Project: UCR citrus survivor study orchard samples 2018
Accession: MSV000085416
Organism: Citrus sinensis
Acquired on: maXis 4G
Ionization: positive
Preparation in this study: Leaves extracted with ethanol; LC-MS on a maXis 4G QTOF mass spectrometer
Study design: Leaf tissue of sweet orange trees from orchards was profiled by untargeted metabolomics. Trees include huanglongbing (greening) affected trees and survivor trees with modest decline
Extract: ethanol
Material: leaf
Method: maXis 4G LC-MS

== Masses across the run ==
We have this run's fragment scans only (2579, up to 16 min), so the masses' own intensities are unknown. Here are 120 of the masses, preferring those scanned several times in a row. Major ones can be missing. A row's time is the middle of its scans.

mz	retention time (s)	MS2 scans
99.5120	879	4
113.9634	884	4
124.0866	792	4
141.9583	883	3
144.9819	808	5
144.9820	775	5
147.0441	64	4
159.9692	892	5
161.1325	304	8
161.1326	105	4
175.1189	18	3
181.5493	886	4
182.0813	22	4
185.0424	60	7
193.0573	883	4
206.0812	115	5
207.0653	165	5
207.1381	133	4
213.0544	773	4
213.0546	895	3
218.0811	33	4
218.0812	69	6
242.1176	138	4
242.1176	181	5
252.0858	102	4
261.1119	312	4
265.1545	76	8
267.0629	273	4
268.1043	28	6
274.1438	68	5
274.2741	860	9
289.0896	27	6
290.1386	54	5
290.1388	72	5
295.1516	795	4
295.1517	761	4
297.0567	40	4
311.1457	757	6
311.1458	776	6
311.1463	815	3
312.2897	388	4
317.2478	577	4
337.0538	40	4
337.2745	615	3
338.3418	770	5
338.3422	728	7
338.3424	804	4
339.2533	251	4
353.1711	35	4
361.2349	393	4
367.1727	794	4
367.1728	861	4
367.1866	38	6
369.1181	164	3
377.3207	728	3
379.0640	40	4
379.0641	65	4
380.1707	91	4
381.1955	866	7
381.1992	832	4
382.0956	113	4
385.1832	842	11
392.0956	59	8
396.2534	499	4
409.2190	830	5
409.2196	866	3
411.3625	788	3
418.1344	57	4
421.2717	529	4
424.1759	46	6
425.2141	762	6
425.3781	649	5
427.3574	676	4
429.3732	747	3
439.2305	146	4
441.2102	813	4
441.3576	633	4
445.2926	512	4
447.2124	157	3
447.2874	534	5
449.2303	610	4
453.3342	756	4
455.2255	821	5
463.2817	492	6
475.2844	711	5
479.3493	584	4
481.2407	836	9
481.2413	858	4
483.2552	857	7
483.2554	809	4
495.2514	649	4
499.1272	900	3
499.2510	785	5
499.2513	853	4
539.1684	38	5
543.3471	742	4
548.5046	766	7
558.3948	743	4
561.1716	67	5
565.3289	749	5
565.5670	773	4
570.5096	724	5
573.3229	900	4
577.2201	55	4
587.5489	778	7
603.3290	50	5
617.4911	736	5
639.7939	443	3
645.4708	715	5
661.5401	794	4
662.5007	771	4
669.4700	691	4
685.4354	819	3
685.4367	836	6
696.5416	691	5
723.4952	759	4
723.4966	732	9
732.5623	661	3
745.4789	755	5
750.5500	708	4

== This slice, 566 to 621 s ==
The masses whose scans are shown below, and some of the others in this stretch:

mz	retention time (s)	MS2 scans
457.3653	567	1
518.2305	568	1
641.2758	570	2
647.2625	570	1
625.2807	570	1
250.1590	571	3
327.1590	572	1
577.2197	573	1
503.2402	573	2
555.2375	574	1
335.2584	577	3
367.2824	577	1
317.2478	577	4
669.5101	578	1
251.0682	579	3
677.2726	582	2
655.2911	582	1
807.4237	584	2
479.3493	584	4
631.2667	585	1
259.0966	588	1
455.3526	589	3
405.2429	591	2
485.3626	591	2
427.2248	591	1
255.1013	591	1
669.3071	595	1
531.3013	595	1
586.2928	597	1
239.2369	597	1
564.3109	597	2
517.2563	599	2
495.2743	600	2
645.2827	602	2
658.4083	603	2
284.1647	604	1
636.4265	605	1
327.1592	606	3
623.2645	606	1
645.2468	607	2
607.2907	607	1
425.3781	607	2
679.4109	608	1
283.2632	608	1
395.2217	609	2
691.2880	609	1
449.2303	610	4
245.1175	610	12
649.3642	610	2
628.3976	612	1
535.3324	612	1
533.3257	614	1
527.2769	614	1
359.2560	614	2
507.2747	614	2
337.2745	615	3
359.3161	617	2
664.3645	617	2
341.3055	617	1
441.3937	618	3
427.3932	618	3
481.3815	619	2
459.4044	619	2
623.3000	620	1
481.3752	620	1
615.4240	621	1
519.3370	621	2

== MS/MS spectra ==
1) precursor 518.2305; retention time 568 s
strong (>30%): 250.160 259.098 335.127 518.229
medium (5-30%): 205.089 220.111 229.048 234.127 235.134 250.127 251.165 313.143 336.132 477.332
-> Ion formula probably C32H33NNaO4+. Another ion of the same compound would help confirm this.
Peaks:
205.089 C15H11N+•
220.111 C16H14N+
229.048 C11H10NaO4+
234.127 C17H16N+
235.134 C14H19O3+
250.160 C18H20N+
518.229 C32H33NNaO4+ (precursor)

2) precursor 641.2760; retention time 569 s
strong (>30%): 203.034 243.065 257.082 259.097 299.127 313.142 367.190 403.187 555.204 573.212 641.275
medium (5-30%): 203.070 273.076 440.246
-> [M+H]+ of C38H40O9; a weak lead is furobinordentatin, C=CC(C)(C)c1c2c(c(O)c3ccc(=O)oc13)C1OC3c4c(c(C(C)(C)C=C)c5oc(=O)ccc5c4O)OC(C)(C)C3C1C(C)(C)O2 or something close to it. Likely class: Coumarins and derivatives.
Ranked candidates for C38H40O9 [M+H]+:
furobinordentatin, C=CC(C)(C)c1c2c(c(O)c3ccc(=O)oc13)C1OC3c4c(c(C(C)(C)C=C)c5oc(=O)ccc5c4O)OC(C)(C)C3C1C(C)(C)O2 40%
none of these 60%
Peaks:
203.034 C11H7O4+
203.070 C12H11O3+
243.065 C14H11O4+
259.097 C15H15O4+
273.076 C15H13O5+
299.127 C18H19O4+
313.142 C19H21O4+
367.190 C23H27O4+
573.212 C33H33O9+
641.275 C38H41O9+ (precursor)

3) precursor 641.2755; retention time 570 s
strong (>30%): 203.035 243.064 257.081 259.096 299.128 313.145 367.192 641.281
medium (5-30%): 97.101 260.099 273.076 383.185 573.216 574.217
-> By mass alone: 97.101 C7H13+. No formula scored well. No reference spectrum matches.

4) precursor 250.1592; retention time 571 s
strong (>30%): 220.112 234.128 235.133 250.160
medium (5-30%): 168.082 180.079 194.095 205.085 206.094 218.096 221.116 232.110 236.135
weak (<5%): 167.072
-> Ion formula probably C18H20N+. This scan alone may not settle the call.
Ranked candidates for C18H19N [M+H]+:
2,2,4-trimethyl-6-phenyl-1H-quinoline, CC1=CC(C)(C)Nc2ccc(-c3ccccc3)cc21 10%
3-ethyl-2-propylbenzo[h]quinoline, CCCc1nc2c(ccc3ccccc32)cc1CC 5%
1-methyl-5-[(E)-1-phenylprop-1-en-2-yl]-2,3-dihydroindole, CC(=Cc1ccccc1)c1ccc2c(c1)CCN2C 4%
none of these 81%
Peaks:
220.112 C16H14N+
234.128 C17H16N+
250.160 C18H20N+ (precursor)

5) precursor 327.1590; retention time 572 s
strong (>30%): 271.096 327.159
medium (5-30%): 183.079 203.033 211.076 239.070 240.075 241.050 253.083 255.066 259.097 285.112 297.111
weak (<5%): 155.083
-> Ion C20H23O4+, likely [M+H]+ of C20H22O4; structure open.
Ranked candidates for C20H22O4 [M+H]+:
Dentatin, C=CC(C)(C)c1c2c(c(OC)c3ccc(=O)oc13)C=CC(C)(C)O2 29%
C=CC(C)(C)c1c(OC)c2c(c3ccc(=O)oc13)OC(C)(C)C=C2 17%
none of these 54%
Peaks:
203.033 C11H7O4+
211.076 C14H11O2+
239.070 C15H11O3+
241.050 C14H9O4+
255.066 C15H11O4+
259.097 C15H15O4+
271.096 C16H15O4+
285.112 C17H17O4+
297.111 C18H17O4+
327.159 C20H23O4+ (precursor)

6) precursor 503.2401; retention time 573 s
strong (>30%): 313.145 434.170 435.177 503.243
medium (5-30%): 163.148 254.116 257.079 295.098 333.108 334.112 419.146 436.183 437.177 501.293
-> Ion formula probably C29H36NaO6+.
Peaks:
163.148 C12H19+
254.116 C13H18O5+•
257.079 C13H14NaO4+
295.098 C18H15O4+
333.108 C19H18NaO4+
419.146 C23H24NaO6+
434.170 C24H27NaO6+•
435.177 C24H28NaO6+
503.243 C29H36NaO6+ (precursor)

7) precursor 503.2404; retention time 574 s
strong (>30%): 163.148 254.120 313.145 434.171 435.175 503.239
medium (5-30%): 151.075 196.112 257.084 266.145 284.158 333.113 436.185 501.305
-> By mass alone: 163.148 C12H19+. No formula scored well. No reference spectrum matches.

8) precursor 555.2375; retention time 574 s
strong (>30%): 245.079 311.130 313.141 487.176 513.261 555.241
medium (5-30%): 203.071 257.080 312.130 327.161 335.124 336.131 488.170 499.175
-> Composition C34H35O7+; not identified further. This scan alone may not settle the call.

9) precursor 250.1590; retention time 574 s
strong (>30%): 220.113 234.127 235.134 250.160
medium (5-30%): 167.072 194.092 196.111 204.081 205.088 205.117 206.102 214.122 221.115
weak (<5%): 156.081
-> Composition C18H20N+; not identified further. This scan alone may not settle the call.

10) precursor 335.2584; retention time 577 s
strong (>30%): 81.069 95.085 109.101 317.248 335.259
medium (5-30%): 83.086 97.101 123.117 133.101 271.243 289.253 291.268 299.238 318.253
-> Composition C21H35O3+; not identified further.
Peaks:
81.069 C6H9+
83.086 C6H11+
95.085 C7H11+
97.101 C7H13+
109.101 C8H13+
123.117 C9H15+
133.101 C10H13+
271.243 C20H31+
289.253 C20H33O+
291.268 C20H35O+
299.238 C21H31O+
317.248 C21H33O2+
335.259 C21H35O3+ (precursor)

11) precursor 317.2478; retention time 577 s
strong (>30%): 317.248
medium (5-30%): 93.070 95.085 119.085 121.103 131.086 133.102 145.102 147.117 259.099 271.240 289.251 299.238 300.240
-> Composition C21H33O2+; not identified further.
Ranked candidates for C21H32O2 [M+H]+:
5beta-pregnan-3,20-dione, CC(=O)C1CCC2C3CCC4CC(=O)CCC4(C)C3CCC12C 24%
pregnenolone, CC(=O)C1CCC2C3CC=C4CC(O)CCC4(C)C3CCC12C 3%
none of these 73%
Peaks:
93.070 C7H9+
95.085 C7H11+
119.085 C9H11+
131.086 C10H11+
133.102 C10H13+
145.102 C11H13+
147.117 C11H15+
299.238 C21H31O+
317.248 C21H33O2+ (precursor)

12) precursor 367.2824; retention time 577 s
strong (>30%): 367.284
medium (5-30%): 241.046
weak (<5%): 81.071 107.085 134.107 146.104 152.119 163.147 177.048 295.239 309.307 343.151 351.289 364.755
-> By mass alone: 107.085 C8H11+, 81.071 C6H9+. No formula scored well. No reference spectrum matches.

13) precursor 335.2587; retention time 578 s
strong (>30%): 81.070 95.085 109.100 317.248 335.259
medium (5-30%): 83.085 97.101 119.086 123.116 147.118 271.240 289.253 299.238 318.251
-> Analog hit: FA 18:2;O3 | [M+H-2H2O]+ | delta +42.0470 | +C3H6. Ion formula C21H35O3+. Treat the relationship as a lead only.
Peaks:
81.070 C6H9+
83.085 C6H11+
95.085 C7H11+
97.101 C7H13+
109.100 C8H13+
119.086 C9H11+
123.116 C9H15+
289.253 C20H33O+
299.238 C21H31O+
317.248 C21H33O2+
335.259 C21H35O3+ (precursor)

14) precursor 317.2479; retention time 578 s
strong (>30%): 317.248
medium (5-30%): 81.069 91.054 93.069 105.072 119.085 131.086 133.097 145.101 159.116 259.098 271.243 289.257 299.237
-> Composition C21H33O2+; not identified further.

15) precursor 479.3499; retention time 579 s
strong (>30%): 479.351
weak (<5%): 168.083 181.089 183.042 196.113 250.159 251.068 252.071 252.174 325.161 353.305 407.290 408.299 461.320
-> Ion formula probably C30H48NaO3+. This scan alone may not settle the call.

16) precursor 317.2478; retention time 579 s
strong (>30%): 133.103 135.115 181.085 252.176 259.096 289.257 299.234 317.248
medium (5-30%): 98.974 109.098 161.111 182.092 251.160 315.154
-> Ion formula probably C21H33O2+. Much of the strong signal is not assigned to this ion.

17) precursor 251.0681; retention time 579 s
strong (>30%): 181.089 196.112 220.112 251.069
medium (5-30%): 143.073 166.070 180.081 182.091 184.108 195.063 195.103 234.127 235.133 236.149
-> Composition C14H12NaO3+; not identified further. Another ion of the same compound would help confirm this. Much of the strong signal is not assigned to this ion.

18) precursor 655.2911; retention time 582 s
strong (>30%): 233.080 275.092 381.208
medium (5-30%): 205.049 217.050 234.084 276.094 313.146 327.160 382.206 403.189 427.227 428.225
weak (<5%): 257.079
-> Ion formula probably C39H43O9+.
Ranked candidates for C39H42O9 [M+H]+:
C=CC(C)(C)c1cc2c(OC3c4c(cc(OC)c5ccc(=O)oc45)OC(C)(C)C3O)c3c(c(C(C)(C)C=C)c2oc1=O)OC(C)(C)C=C3 (in silico) 15%
none of these 85%
Peaks:
205.049 C11H9O4+
217.050 C12H9O4+
233.080 C13H13O4+
275.092 C15H15O5+
327.160 C20H23O4+
403.189 C26H27O4+
427.227 C29H31O3+

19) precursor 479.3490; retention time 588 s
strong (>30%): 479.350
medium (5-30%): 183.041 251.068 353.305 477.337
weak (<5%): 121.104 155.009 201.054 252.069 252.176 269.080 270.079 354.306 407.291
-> Ion formula probably C30H48NaO3+.

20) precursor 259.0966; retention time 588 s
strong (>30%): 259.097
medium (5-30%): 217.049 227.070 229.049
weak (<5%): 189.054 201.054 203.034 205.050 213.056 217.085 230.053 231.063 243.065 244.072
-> Composition C15H15O4+; not identified further. Likely class: Coumarins and derivatives. May be an in-source fragment.
Peaks:
189.054 C11H9O3+
201.054 C12H9O3+
203.034 C11H7O4+
205.050 C11H9O4+
213.056 C13H9O3+
217.049 C12H9O4+
217.085 C13H13O3+
227.070 C14H11O3+
229.049 C13H9O4+
243.065 C14H11O4+
244.072 C14H12O4+•
259.097 C15H15O4+ (precursor)

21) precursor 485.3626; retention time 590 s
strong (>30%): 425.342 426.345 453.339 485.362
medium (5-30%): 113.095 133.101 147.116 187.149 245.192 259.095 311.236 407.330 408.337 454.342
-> Composition C31H49O4+; not identified further.
Peaks:
113.095 C7H13O+
133.101 C10H13+
147.116 C11H15+
311.236 C22H31O+
407.330 C29H43O+
408.337 C29H44O+•
425.342 C29H45O2+
485.362 C31H49O4+ (precursor)

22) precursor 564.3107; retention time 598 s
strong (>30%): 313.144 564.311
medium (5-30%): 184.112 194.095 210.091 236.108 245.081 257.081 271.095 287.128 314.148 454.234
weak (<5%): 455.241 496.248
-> Ion formula probably C37H42NO4+.
Peaks:
184.112 C13H14N+
194.095 C14H12N+
210.091 C14H12NO+
236.108 C16H14NO+
245.081 C14H13O4+
257.081 C15H13O4+
287.128 C17H19O4+
313.144 C19H21O4+
496.248 C32H34NO4+
564.311 C37H42NO4+ (precursor)

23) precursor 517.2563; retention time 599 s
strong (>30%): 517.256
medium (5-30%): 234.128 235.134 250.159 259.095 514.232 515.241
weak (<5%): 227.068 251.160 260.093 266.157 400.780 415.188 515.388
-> Ion formula probably C30H38NaO6+. Another ion of the same compound would help confirm this.

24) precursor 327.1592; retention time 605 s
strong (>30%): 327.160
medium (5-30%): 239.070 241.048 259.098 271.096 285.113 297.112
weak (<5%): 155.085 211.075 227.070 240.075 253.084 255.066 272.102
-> Ion C20H23O4+, likely [M+H]+ of C20H22O4; structure open.
Ranked candidates for C20H22O4 [M+H]+:
Dentatin, C=CC(C)(C)c1c2c(c(OC)c3ccc(=O)oc13)C=CC(C)(C)O2 29%
C=CC(C)(C)c1c(OC)c2c(c3ccc(=O)oc13)OC(C)(C)C=C2 17%
none of these 54%
Peaks:
155.085 C12H11+
211.075 C14H11O2+
227.070 C14H11O3+
239.070 C15H11O3+
255.066 C15H11O4+
271.096 C16H15O4+
285.113 C17H17O4+
297.112 C18H17O4+
327.160 C20H23O4+ (precursor)

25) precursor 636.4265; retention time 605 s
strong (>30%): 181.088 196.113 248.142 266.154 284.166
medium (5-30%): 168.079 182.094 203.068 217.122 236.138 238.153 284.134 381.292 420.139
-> No formula scored well. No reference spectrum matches.

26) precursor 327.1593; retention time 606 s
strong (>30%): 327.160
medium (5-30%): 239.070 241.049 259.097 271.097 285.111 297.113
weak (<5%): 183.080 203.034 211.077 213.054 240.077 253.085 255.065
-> Composition C20H23O4+; not identified further.
Peaks:
183.080 C13H11O+
203.034 C11H7O4+
213.054 C13H9O3+
239.070 C15H11O3+
240.077 C15H12O3+•
241.049 C14H9O4+
253.085 C16H13O3+
255.065 C15H11O4+
259.097 C15H15O4+
271.097 C16H15O4+
285.111 C17H17O4+
297.113 C18H17O4+
327.160 C20H23O4+ (precursor)

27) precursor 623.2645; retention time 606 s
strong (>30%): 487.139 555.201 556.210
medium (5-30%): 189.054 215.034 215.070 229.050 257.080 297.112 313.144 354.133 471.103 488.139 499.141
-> Ion C38H39O8+, likely [M+H]+ of C38H38O8; structure open.
Peaks:
189.054 C11H9O3+
215.034 C12H7O4+
215.070 C13H11O3+
229.050 C13H9O4+
257.080 C15H13O4+
297.112 C18H17O4+
313.144 C19H21O4+
487.139 C28H23O8+
499.141 C29H23O8+
555.201 C33H31O8+
556.210 C33H32O8+•

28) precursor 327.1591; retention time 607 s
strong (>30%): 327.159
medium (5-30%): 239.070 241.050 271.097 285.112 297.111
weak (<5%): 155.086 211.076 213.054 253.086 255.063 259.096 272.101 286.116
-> Ion C20H23O4+, likely [M+H]+ of C20H22O4; structure open.
Ranked candidates for C20H22O4 [M+H]+:
Dentatin, C=CC(C)(C)c1c2c(c(OC)c3ccc(=O)oc13)C=CC(C)(C)O2 29%
C=CC(C)(C)c1c(OC)c2c(c3ccc(=O)oc13)OC(C)(C)C=C2 17%
none of these 54%
Peaks:
155.086 C12H11+
211.076 C14H11O2+
213.054 C13H9O3+
239.070 C15H11O3+
241.050 C14H9O4+
253.086 C16H13O3+
259.096 C15H15O4+
271.097 C16H15O4+
285.112 C17H17O4+
297.111 C18H17O4+
327.159 C20H23O4+ (precursor)

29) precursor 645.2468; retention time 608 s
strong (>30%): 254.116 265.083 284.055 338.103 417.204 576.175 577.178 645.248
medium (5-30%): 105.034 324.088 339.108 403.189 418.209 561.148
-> Appears at about the same time as scan 27, and the two masses fit one molecule, C38H38O8, as [M+H]+ there and [M+Na]+ here. That would make the ion C38H38NaO8+.
Peaks:
105.034 C7H5O+
254.116 C13H18O5+•
265.083 C15H14NaO3+
339.108 C16H19O8+
576.175 C33H29NaO8+•
645.248 C38H38NaO8+ (precursor)

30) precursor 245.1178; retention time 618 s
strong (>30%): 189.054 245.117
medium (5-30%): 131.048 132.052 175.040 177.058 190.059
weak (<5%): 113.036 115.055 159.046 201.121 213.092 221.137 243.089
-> [M+H]+ of C15H16O3; a weak lead is Osthole, COc1ccc2ccc(=O)oc2c1CC=C(C)C or something close to it. Likely class: Coumarins and derivatives.
Ranked candidates for C15H16O3 [M+H]+:
Osthole, COc1ccc2ccc(=O)oc2c1CC=C(C)C 34%
7-methoxy-8-pent-2-enylchromen-2-one, CCC=CCc1c(OC)ccc2ccc(=O)oc12 6%
7-methoxy-8-(3-methylbut-3-enyl)chromen-2-one, C=C(C)CCc1c(OC)ccc2ccc(=O)oc12 4%
none of these 56%
Peaks:
115.055 C9H7+
175.040 C10H7O3+
189.054 C11H9O3+
213.092 C14H13O2+
245.117 C15H17O3+ (precursor)

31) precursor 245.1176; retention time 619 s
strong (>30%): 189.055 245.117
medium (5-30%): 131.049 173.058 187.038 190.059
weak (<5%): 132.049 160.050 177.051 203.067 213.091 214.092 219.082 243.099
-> [M+H]+ of C15H16O3; a weak lead is Osthole, COc1ccc2ccc(=O)oc2c1CC=C(C)C or something close to it. Likely class: Coumarins and derivatives.
Ranked candidates for C15H16O3 [M+H]+:
Osthole, COc1ccc2ccc(=O)oc2c1CC=C(C)C 29%
7-methoxy-8-pent-2-enylchromen-2-one, CCC=CCc1c(OC)ccc2ccc(=O)oc12 9%
7-methoxy-8-(3-methylbut-3-enyl)chromen-2-one, C=C(C)CCc1c(OC)ccc2ccc(=O)oc12 5%
none of these 57%
Peaks:
131.049 C9H7O+
187.038 C11H7O3+
189.055 C11H9O3+
213.091 C14H13O2+
245.117 C15H17O3+ (precursor)

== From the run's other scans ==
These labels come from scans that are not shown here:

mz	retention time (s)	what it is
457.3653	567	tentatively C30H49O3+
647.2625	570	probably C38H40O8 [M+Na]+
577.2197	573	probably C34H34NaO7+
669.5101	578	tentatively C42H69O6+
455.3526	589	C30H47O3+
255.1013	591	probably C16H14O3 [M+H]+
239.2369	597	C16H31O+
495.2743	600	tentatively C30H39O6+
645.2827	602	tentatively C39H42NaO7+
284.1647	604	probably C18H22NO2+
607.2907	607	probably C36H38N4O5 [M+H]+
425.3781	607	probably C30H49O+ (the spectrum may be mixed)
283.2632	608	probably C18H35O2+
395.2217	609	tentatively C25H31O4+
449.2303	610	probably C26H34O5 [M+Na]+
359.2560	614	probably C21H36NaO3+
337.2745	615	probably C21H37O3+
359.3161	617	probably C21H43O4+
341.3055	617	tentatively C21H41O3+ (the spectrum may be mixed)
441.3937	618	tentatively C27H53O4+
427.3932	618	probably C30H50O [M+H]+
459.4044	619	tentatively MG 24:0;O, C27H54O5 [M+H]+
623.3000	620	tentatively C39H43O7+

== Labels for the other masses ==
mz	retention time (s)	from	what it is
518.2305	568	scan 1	tentatively C32H33NNaO4+
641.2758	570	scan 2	tentatively furobinordentatin or an isomer, C38H40O9 [M+H]+
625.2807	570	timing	probably [M+H]+ of the molecule that gives 647.2625 (C38H40O8)
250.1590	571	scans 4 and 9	tentatively C18H20N+
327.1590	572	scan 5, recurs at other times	probably C20H22O4 [M+H]+ (perhaps background, or a peak's tail)
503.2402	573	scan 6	tentatively C29H36NaO6+
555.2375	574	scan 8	probably C34H35O7+
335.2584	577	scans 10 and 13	C21H35O3+
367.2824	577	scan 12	unassigned
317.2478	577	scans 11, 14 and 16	C21H33O2+
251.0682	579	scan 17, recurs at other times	probably C14H12NaO3+ (the spectrum may be mixed) (perhaps background, or a peak's tail)
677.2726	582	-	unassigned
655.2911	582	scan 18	tentatively C39H43O9+
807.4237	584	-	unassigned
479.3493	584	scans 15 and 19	tentatively C30H48NaO3+
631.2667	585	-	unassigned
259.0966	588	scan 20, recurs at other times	C15H15O4+ (perhaps background, or a peak's tail)
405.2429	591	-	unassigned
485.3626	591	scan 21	C31H49O4+
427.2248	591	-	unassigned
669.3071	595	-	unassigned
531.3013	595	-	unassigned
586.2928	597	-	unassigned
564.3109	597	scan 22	tentatively C37H42NO4+
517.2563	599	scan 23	tentatively C30H38NaO6+
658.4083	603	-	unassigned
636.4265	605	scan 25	unassigned
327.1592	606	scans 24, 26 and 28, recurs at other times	probably C20H22O4 [M+H]+ (perhaps background, or a peak's tail)
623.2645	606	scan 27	probably C38H38O8 [M+H]+
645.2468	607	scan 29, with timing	probably [M+Na]+ of the molecule that gives 623.2645 (C38H38O8)
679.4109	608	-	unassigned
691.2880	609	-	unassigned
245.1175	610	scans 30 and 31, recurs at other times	tentatively Osthole or an isomer, C15H16O3 [M+H]+ (perhaps background, or a peak's tail)
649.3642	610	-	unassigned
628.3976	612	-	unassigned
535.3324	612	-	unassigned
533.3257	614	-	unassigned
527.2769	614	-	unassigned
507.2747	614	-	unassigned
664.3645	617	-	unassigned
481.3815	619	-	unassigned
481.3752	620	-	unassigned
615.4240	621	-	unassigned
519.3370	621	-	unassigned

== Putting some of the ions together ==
- At 570 s, 2 masses probably come from one molecule, C38H40O8: 647.2625 [M+Na]+ and 625.2807 [M+H]+.
- At 606 s, 2 masses probably come from one molecule, C38H38O8: 623.2645 [M+H]+ and 645.2468 [M+Na]+.